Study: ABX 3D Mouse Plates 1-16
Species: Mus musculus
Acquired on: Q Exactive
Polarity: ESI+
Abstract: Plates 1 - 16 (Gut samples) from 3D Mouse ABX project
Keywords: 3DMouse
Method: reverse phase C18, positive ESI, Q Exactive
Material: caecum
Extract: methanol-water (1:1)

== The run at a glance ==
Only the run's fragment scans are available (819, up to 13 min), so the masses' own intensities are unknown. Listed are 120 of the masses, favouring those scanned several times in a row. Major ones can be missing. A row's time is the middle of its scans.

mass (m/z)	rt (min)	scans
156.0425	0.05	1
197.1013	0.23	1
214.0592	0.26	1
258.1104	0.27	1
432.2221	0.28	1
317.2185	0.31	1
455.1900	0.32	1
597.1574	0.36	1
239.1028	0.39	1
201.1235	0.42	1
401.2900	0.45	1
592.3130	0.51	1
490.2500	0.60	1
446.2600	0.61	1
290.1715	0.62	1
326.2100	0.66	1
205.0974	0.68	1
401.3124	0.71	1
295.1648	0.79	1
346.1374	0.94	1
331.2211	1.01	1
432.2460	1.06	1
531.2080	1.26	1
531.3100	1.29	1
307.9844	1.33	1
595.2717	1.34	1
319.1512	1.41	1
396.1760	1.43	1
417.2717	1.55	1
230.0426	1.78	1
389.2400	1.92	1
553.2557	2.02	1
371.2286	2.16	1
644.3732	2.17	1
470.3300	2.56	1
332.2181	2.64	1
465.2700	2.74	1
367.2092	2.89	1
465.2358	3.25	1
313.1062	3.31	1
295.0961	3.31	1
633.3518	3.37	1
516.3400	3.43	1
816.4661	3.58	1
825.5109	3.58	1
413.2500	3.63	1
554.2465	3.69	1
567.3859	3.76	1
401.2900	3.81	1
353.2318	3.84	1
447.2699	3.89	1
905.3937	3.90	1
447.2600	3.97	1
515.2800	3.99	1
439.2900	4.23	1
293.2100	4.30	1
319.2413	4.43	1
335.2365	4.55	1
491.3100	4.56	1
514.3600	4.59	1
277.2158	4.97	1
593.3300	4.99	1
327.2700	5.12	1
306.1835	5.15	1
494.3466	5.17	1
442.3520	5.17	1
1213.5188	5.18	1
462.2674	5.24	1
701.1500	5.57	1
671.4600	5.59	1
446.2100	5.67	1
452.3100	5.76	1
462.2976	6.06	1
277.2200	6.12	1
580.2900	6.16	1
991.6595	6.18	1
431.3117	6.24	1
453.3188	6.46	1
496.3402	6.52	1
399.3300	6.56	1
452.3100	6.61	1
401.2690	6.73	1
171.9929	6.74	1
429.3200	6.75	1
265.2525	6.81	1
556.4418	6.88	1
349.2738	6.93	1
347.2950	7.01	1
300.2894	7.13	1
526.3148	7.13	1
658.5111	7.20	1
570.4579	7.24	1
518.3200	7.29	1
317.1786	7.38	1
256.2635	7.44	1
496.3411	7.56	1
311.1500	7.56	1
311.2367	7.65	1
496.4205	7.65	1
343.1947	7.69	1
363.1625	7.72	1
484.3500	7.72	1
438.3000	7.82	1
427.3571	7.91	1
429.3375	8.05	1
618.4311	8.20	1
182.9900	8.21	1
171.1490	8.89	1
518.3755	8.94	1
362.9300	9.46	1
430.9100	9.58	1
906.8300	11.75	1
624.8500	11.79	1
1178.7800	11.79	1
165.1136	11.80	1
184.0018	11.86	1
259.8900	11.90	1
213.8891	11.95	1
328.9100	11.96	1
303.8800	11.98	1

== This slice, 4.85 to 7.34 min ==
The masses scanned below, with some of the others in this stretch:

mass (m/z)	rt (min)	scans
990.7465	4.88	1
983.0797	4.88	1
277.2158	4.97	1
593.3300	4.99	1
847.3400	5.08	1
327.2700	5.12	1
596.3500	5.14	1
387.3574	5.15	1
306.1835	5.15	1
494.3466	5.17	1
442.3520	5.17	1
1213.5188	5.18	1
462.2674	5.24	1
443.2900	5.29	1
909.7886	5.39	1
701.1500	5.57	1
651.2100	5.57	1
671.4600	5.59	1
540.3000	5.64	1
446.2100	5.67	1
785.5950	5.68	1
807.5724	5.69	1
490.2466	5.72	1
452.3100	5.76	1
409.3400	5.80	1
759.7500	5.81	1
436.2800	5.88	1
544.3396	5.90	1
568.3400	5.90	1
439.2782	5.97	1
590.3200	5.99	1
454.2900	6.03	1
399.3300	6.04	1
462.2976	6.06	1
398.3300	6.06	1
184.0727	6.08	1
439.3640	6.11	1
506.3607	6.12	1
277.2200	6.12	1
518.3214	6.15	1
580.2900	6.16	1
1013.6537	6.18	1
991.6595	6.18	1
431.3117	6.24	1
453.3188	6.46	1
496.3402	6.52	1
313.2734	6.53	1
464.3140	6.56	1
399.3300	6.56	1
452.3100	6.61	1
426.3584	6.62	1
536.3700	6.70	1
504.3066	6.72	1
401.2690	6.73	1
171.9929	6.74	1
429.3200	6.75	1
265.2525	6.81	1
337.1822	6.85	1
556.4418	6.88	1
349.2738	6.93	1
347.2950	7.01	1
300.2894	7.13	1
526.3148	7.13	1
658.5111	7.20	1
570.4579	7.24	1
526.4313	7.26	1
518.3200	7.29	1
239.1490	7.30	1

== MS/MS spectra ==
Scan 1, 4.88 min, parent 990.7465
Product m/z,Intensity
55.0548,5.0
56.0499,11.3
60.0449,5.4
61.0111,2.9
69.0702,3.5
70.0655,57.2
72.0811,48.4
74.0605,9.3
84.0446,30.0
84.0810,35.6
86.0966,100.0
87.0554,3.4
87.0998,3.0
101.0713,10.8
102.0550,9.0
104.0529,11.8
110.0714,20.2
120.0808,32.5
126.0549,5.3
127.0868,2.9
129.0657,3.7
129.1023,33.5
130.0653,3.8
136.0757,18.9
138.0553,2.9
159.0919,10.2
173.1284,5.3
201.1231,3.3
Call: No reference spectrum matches. No confident formula. Fragments with one fitting formula: 159.0919 C10H11N2+, 120.0808 C8H10N+, 102.0550 C4H8NO2+, 101.0713 C4H9N2O+, 86.0966 C5H12N+, 84.0810 C5H10N+, 84.0446 C4H6NO+, 74.0605 C3H8NO+, 72.0811 C4H10N+, 70.0655 C4H8N+, 60.0449 C2H6NO+, 56.0499 C3H6N+, 55.0548 C4H7+.

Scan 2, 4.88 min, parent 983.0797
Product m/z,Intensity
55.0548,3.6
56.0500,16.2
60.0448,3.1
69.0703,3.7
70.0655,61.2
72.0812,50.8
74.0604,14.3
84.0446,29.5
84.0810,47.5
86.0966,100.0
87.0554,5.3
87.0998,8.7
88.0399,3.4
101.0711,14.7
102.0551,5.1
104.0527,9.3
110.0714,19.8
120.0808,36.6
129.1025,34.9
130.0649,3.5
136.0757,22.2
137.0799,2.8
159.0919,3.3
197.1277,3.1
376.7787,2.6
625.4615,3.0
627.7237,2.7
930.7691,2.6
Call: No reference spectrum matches. No confident formula. Fragments with one fitting formula: 129.1025 C6H13N2O+, 120.0808 C8H10N+, 102.0551 C4H8NO2+, 101.0711 C4H9N2O+, 87.0554 C3H7N2O+, 86.0966 C5H12N+, 84.0810 C5H10N+, 84.0446 C4H6NO+, 74.0604 C3H8NO+, 72.0812 C4H10N+, 70.0655 C4H8N+, 56.0500 C3H6N+.

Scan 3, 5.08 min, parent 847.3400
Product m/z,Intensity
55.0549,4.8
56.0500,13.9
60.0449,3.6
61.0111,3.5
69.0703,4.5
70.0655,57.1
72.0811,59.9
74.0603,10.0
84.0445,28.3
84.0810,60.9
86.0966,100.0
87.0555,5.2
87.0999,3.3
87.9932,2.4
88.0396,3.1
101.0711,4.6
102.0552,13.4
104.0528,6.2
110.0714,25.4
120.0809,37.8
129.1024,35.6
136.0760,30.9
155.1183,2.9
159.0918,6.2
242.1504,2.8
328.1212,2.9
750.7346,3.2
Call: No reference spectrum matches. No confident formula. Fragments with one fitting formula: 159.0918 C10H11N2+, 136.0760 C8H10NO+, 120.0809 C8H10N+, 110.0714 C5H8N3+, 102.0552 C4H8NO2+, 87.0555 C3H7N2O+, 86.0966 C5H12N+, 84.0810 C5H10N+, 84.0445 C4H6NO+, 74.0603 C3H8NO+, 72.0811 C4H10N+, 70.0655 C4H8N+, 56.0500 C3H6N+.

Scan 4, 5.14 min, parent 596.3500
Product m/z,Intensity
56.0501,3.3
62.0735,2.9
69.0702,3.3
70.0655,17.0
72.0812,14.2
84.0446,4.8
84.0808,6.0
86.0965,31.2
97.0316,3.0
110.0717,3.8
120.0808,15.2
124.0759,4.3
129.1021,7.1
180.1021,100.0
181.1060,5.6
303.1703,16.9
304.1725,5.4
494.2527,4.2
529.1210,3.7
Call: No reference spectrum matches. No confident formula. Fragments with one fitting formula: 120.0808 C8H10N+, 86.0965 C5H12N+, 84.0808 C5H10N+, 72.0812 C4H10N+, 70.0655 C4H8N+.

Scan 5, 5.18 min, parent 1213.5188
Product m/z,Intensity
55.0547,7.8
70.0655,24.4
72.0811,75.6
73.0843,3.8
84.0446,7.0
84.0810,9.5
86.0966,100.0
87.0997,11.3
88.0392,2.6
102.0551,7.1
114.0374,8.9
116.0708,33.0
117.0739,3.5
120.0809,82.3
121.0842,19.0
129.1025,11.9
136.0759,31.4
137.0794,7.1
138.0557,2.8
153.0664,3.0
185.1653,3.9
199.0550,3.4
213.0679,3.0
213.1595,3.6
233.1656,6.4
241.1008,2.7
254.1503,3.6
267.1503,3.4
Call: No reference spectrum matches. No confident formula. Fragments with one fitting formula: 129.1025 C6H13N2O+, 120.0809 C8H10N+, 116.0708 C5H10NO2+, 102.0551 C4H8NO2+, 86.0966 C5H12N+, 84.0810 C5H10N+, 84.0446 C4H6NO+, 72.0811 C4H10N+, 70.0655 C4H8N+, 55.0547 C4H7+.

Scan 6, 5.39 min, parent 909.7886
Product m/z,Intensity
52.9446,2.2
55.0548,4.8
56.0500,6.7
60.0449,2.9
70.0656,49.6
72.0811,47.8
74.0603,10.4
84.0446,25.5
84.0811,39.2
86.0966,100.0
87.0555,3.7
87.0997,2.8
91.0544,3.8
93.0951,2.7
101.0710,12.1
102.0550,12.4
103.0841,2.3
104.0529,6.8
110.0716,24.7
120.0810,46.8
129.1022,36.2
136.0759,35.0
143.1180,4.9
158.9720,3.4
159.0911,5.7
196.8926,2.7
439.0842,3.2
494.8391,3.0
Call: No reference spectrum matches. No confident formula. Fragments with one fitting formula: 159.0911 C10H11N2+, 120.0810 C8H10N+, 102.0550 C4H8NO2+, 101.0710 C4H9N2O+, 86.0966 C5H12N+, 84.0811 C5H10N+, 84.0446 C4H6NO+, 74.0603 C3H8NO+, 72.0811 C4H10N+, 70.0656 C4H8N+, 56.0500 C3H6N+.

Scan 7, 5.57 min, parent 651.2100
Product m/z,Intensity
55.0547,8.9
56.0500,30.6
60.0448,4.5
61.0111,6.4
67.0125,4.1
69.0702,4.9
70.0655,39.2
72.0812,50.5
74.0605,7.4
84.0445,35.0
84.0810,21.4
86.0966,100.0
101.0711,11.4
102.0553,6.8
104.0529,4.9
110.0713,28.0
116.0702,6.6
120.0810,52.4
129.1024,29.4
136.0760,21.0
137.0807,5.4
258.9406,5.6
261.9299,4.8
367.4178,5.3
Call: Ion C25H40N4O12PS+; neutral C25H39N4O12PS, RDBE 9; structure open.
Peak formulas, by exact mass:
  55.0547: C4H7+
  56.0500: C3H6N+
  60.0448: C2H6NO+
  61.0111: C2H5S+
  69.0702: C5H9+
  70.0655: C4H8N+
  72.0812: C4H10N+
  74.0605: C3H8NO+
  84.0445: C4H6NO+
  84.0810: C5H10N+
  86.0966: C5H12N+
  101.0711: C4H9N2O+
  102.0553: C4H8NO2+
  104.0529: C4H10NS+
  110.0713: C5H8N3+
  116.0702: C5H10NO2+
  120.0810: C8H10N+
  129.1024: C6H13N2O+
  136.0760: C8H10NO+

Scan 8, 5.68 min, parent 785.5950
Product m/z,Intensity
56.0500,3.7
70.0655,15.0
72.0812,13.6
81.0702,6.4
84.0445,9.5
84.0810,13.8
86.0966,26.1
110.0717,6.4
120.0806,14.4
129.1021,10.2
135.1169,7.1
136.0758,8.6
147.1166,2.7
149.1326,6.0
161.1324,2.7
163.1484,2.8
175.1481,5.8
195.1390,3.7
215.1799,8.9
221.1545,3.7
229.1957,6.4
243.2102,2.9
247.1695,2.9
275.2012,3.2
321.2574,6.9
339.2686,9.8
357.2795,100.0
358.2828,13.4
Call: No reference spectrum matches. No confident formula. Fragments with one fitting formula: 149.1326 C11H17+, 135.1169 C10H15+, 120.0806 C8H10N+, 86.0966 C5H12N+, 84.0810 C5H10N+, 84.0445 C4H6NO+, 81.0702 C6H9+, 72.0812 C4H10N+, 70.0655 C4H8N+.

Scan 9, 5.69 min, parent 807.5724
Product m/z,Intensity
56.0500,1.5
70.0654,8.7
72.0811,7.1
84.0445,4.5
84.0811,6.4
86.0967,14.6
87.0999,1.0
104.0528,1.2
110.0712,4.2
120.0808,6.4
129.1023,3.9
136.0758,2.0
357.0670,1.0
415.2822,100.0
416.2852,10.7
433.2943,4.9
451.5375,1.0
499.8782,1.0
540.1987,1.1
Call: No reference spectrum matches. No confident formula. Fragments with one fitting formula: 120.0808 C8H10N+, 86.0967 C5H12N+, 84.0811 C5H10N+, 72.0811 C4H10N+, 70.0654 C4H8N+.

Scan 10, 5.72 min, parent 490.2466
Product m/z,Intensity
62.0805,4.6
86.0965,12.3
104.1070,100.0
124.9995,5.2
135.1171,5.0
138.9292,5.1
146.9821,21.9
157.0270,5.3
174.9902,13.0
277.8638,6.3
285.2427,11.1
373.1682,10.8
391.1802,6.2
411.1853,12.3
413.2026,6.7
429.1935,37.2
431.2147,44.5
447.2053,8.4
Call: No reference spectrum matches. No confident formula. Fragments with one fitting formula: 104.1070 C5H14NO+, 86.0965 C5H12N+.

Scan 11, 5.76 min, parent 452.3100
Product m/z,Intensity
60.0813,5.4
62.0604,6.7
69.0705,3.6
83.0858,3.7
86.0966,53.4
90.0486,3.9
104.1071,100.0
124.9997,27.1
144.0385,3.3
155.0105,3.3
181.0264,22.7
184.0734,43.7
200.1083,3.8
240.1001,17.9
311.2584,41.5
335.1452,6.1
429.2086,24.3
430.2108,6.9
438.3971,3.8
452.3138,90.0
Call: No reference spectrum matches. No confident formula. Fragments with one fitting formula: 104.1071 C5H14NO+, 86.0966 C5H12N+, 62.0604 C2H8NO+, 60.0813 C3H10N+.

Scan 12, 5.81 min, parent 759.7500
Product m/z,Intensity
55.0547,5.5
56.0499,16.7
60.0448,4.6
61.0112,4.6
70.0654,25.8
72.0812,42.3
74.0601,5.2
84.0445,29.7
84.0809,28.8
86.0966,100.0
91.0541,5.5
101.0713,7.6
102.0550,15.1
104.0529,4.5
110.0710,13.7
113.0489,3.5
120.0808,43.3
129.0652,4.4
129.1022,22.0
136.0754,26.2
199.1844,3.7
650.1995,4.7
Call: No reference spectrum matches. No confident formula. Fragments with one fitting formula: 120.0808 C8H10N+, 110.0710 C5H8N3+, 102.0550 C4H8NO2+, 101.0713 C4H9N2O+, 91.0541 C7H7+, 86.0966 C5H12N+, 84.0809 C5H10N+, 84.0445 C4H6NO+, 74.0601 C3H8NO+, 72.0812 C4H10N+, 70.0654 C4H8N+, 56.0499 C3H6N+, 55.0547 C4H7+.

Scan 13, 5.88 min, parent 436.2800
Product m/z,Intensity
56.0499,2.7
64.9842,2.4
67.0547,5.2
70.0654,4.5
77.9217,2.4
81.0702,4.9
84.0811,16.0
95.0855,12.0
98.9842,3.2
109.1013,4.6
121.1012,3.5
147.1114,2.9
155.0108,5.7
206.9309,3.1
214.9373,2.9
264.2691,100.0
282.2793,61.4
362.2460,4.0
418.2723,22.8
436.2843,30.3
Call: A weak lead: LPE O-16:2, C21H42NO6P, [M+H]+. Confidence 0.69.
Peak formulas, by exact mass:
  67.0547: C5H7+
  70.0654: C4H8N+
  81.0702: C6H9+
  84.0811: C5H10N+
  95.0855: C7H11+
  109.1013: C8H13+
  155.0108: C3H8O5P+
  264.2691: C18H34N+
  282.2793: C18H36NO+
  418.2723: C21H41NO5P+ (H2O lost)
  436.2843: C21H43NO6P+ precursor

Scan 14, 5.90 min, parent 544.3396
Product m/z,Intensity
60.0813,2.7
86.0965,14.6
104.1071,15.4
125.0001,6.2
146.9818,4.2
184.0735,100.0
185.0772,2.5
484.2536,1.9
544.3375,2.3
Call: A weak lead: LPC 20:4, C28H50NO7P, [M+H]+. Confidence 0.61.
Peak formulas, by exact mass:
  86.0965: C5H12N+
  104.1071: C5H14NO+
  125.0001: C2H6O4P+
  184.0735: C5H15NO4P+
  544.3375: C28H51NO7P+ precursor

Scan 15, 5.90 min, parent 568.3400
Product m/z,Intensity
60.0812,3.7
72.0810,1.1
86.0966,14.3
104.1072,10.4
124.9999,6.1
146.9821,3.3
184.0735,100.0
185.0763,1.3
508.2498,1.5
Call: Likely the lipid LPC 22:6 (C30H50NO7P, [M+H]+). Confidence 0.84.
Peak formulas, by exact mass:
  86.0966: C5H12N+
  104.1072: C5H14NO+
  124.9999: C2H6O4P+
  184.0735: C5H15NO4P+

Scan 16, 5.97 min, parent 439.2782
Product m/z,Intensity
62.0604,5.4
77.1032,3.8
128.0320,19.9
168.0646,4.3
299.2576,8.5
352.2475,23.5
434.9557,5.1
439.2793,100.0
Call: Likely formula C21H40N2O6 ([M+Na]+, ion C21H40N2NaO6+). Confidence 0.86. Class: Carboxylic acids and derivatives.
Peak formulas, by exact mass:
  62.0604: C2H8NO+
  128.0320: C3H7NNaO3+
  299.2576: C18H35O3+
  439.2793: C21H40N2NaO6+ precursor

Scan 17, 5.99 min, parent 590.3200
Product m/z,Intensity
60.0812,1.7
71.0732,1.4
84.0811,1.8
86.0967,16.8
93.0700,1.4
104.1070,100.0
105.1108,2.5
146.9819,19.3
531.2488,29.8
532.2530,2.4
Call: A weak lead: LPC 22:6, C30H50NO7P, [M+Na]+. Confidence 0.69.
Peak formulas, by exact mass:
  86.0967: C5H12N+
  104.1070: C5H14NO+
  146.9819: C2H5NaO4P+
  531.2488: C27H41NaO7P+ (C3H9N lost)

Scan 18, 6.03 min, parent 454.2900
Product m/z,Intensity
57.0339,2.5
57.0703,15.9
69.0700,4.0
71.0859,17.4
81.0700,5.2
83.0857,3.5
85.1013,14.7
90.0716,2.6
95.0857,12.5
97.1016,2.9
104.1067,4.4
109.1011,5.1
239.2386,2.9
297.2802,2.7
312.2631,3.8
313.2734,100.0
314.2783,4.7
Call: Level 3: C21H44NO7P | [M+H]+ | LPE 16:0 or isomer. The spectrum gives chain length, not branching or attachment site.
Peak formulas, by exact mass:
  69.0700: C5H9+
  71.0859: C5H11+
  81.0700: C6H9+
  83.0857: C6H11+
  85.1013: C6H13+
  95.0857: C7H11+
  97.1016: C7H13+
  109.1011: C8H13+
  313.2734: C19H37O3+

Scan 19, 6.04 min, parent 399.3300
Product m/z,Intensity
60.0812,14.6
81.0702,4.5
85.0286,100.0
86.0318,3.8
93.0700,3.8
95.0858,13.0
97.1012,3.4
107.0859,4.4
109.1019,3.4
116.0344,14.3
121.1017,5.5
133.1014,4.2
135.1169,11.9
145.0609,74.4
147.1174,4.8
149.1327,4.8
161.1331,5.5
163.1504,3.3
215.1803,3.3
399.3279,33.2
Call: Composition C23H44NO4+; not identified further. The selected precursor is its M+1 isotope peak. Confidence 0.96.

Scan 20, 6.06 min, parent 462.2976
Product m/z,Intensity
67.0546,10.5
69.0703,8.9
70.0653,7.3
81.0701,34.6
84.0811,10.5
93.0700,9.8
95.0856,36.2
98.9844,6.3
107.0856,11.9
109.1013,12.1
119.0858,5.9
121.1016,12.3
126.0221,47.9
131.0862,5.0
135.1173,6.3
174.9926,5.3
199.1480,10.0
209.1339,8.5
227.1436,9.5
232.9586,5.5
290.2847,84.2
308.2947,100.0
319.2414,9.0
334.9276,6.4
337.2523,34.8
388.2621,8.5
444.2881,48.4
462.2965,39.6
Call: Best ion formula, uncertain: C23H45NO6P+. Confidence 0.69.
Peak formulas, by exact mass:
  67.0546: C5H7+
  69.0703: C5H9+
  70.0653: C4H8N+
  81.0701: C6H9+
  84.0811: C5H10N+
  93.0700: C7H9+
  95.0856: C7H11+
  98.9844: H4O4P+
  107.0856: C8H11+
  109.1013: C8H13+
  119.0858: C9H11+
  121.1016: C9H13+
  131.0862: C10H11+
  135.1173: C10H15+
  199.1480: C15H19+
  209.1339: C16H17+
  227.1436: C16H19O+
  290.2847: C20H36N+
  308.2947: C20H38NO+
  319.2414: C17H36O3P+
  337.2523: C17H38O4P+
  388.2621: C20H39NO4P+ (C3H6O2 lost)
  444.2881: C23H43NO5P+ (H2O lost)
  462.2965: C23H45NO6P+ precursor

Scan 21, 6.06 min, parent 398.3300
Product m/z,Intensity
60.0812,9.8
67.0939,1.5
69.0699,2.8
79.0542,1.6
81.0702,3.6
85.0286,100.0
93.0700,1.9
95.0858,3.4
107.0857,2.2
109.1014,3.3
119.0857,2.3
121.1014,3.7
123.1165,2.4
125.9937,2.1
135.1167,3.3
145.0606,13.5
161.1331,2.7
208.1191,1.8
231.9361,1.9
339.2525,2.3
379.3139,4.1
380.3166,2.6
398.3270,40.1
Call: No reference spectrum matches. No confident formula. Fragments with one fitting formula: 145.0606 C5H9N2O3+, 85.0286 C4H5O2+, 60.0812 C3H10N+.

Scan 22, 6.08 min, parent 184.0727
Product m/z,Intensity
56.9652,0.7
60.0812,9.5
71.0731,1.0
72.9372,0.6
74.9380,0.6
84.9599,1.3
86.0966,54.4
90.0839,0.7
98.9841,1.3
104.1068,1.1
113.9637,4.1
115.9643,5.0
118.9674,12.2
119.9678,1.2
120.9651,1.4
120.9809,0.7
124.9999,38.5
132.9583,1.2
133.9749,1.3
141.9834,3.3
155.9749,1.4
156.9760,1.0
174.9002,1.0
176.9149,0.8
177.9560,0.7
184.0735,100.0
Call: Composition C5H15NO4P+; not identified further. A better scan would help confirm this. Confidence 0.93.
Peak formulas, by exact mass:
  60.0812: C3H10N+
  86.0966: C5H12N+ (H3PO4 lost)
  124.9999: C2H6O4P+ (C3H9N lost)
  184.0735: C5H15NO4P+ precursor

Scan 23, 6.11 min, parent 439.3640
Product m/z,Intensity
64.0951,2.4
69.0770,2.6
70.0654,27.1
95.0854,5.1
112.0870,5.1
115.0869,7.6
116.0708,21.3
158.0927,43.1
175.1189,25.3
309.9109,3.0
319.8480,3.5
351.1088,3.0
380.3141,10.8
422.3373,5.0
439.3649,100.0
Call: A weak lead: FA 18:1 amide of arginine, C24H46N4O3, [M+H]+. Confidence 0.51.
Peak formulas, by exact mass:
  70.0654: C4H8N+
  95.0854: C7H11+
  112.0870: C5H10N3+
  115.0869: C5H11N2O+
  116.0708: C5H10NO2+
  158.0927: C6H12N3O2+
  175.1189: C6H15N4O2+
  380.3141: C21H40N4O2+•
  422.3373: C24H44N3O3+ (NH3 lost)
  439.3649: C24H47N4O3+ precursor

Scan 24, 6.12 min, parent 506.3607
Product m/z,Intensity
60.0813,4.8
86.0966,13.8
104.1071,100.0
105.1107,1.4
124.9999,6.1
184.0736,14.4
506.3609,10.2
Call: Likely the lipid LPC O-18:2 (C26H52NO6P, [M+H]+). Confidence 0.78.
Peak formulas, by exact mass:
  60.0813: C3H10N+
  86.0966: C5H12N+
  104.1071: C5H14NO+
  124.9999: C2H6O4P+
  184.0736: C5H15NO4P+
  506.3609: C26H53NO6P+ precursor

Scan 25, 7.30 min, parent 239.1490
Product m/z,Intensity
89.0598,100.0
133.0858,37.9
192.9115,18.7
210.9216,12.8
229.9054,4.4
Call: Composition C10H23O6+; not identified further. Possibly formed in the source. Confidence 1.00.
Peak formulas, by exact mass:
  89.0598: C4H9O2+
  133.0858: C6H13O3+

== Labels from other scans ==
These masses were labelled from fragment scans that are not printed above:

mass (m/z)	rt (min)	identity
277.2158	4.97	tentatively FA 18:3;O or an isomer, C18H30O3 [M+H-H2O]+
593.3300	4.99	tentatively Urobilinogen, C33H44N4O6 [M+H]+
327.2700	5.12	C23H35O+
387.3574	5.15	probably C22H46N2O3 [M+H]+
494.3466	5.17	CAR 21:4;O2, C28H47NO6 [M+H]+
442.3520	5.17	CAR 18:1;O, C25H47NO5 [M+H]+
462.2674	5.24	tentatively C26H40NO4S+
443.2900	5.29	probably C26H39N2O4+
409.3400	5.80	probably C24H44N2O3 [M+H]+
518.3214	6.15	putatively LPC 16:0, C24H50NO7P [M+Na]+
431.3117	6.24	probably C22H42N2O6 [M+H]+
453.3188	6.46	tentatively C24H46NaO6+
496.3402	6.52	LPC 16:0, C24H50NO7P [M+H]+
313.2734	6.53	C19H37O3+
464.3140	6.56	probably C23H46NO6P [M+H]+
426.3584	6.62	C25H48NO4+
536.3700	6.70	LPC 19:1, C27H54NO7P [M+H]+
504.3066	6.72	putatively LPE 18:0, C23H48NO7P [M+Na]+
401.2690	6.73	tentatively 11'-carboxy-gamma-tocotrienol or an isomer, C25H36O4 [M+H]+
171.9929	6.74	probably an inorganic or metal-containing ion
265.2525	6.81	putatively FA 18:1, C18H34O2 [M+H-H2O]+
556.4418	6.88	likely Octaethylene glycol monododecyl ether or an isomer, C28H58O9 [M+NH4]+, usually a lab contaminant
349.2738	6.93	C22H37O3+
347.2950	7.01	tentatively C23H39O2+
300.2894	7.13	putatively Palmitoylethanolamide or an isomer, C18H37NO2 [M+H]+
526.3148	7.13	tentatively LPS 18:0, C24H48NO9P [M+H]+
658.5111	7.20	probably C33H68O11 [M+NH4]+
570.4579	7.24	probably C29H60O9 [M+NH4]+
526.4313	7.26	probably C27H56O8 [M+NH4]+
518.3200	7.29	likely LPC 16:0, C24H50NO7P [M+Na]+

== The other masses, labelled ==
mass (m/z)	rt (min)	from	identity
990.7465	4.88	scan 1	unassigned
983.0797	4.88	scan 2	unassigned
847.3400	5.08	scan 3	unassigned
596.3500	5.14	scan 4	unassigned
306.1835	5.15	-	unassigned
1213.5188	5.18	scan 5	unassigned
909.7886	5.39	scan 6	unassigned
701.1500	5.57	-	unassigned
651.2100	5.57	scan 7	C25H40N4O12PS+
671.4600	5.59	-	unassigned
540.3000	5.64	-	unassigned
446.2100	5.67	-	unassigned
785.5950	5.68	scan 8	unassigned
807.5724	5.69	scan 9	unassigned
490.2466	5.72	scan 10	unassigned
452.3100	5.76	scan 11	unassigned
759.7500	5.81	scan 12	unassigned
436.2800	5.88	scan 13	tentatively LPE O-16:2, C21H42NO6P [M+H]+
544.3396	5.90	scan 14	tentatively LPC 20:4, C28H50NO7P [M+H]+
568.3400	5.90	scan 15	likely LPC 22:6, C30H50NO7P [M+H]+
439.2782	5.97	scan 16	probably C21H40N2O6 [M+Na]+
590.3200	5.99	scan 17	tentatively LPC 22:6, C30H50NO7P [M+Na]+
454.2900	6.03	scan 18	tentatively LPE 16:0 or an isomer, C21H44NO7P [M+H]+
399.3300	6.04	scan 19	perhaps an isotope peak of C23H44NO4+
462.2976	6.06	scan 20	tentatively C23H45NO6P+
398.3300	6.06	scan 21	unassigned
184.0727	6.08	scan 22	probably C5H15NO4P+
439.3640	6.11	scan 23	tentatively FA 18:1 amide of arginine, C24H46N4O3 [M+H]+
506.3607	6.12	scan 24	likely LPC O-18:2, C26H52NO6P [M+H]+
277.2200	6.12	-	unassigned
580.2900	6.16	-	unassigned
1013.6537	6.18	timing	probably [2M+Na]+ of the molecule that gives 518.3214 (putatively LPC 16:0)
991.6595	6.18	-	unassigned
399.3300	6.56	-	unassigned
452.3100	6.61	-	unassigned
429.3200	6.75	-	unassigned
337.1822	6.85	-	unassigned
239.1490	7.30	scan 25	C10H23O6+

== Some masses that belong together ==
- At 6.15 min, 2 masses probably come from one molecule, putatively LPC 16:0 (C24H50NO7P): 518.3214 [M+Na]+ and 1013.6537 [2M+Na]+.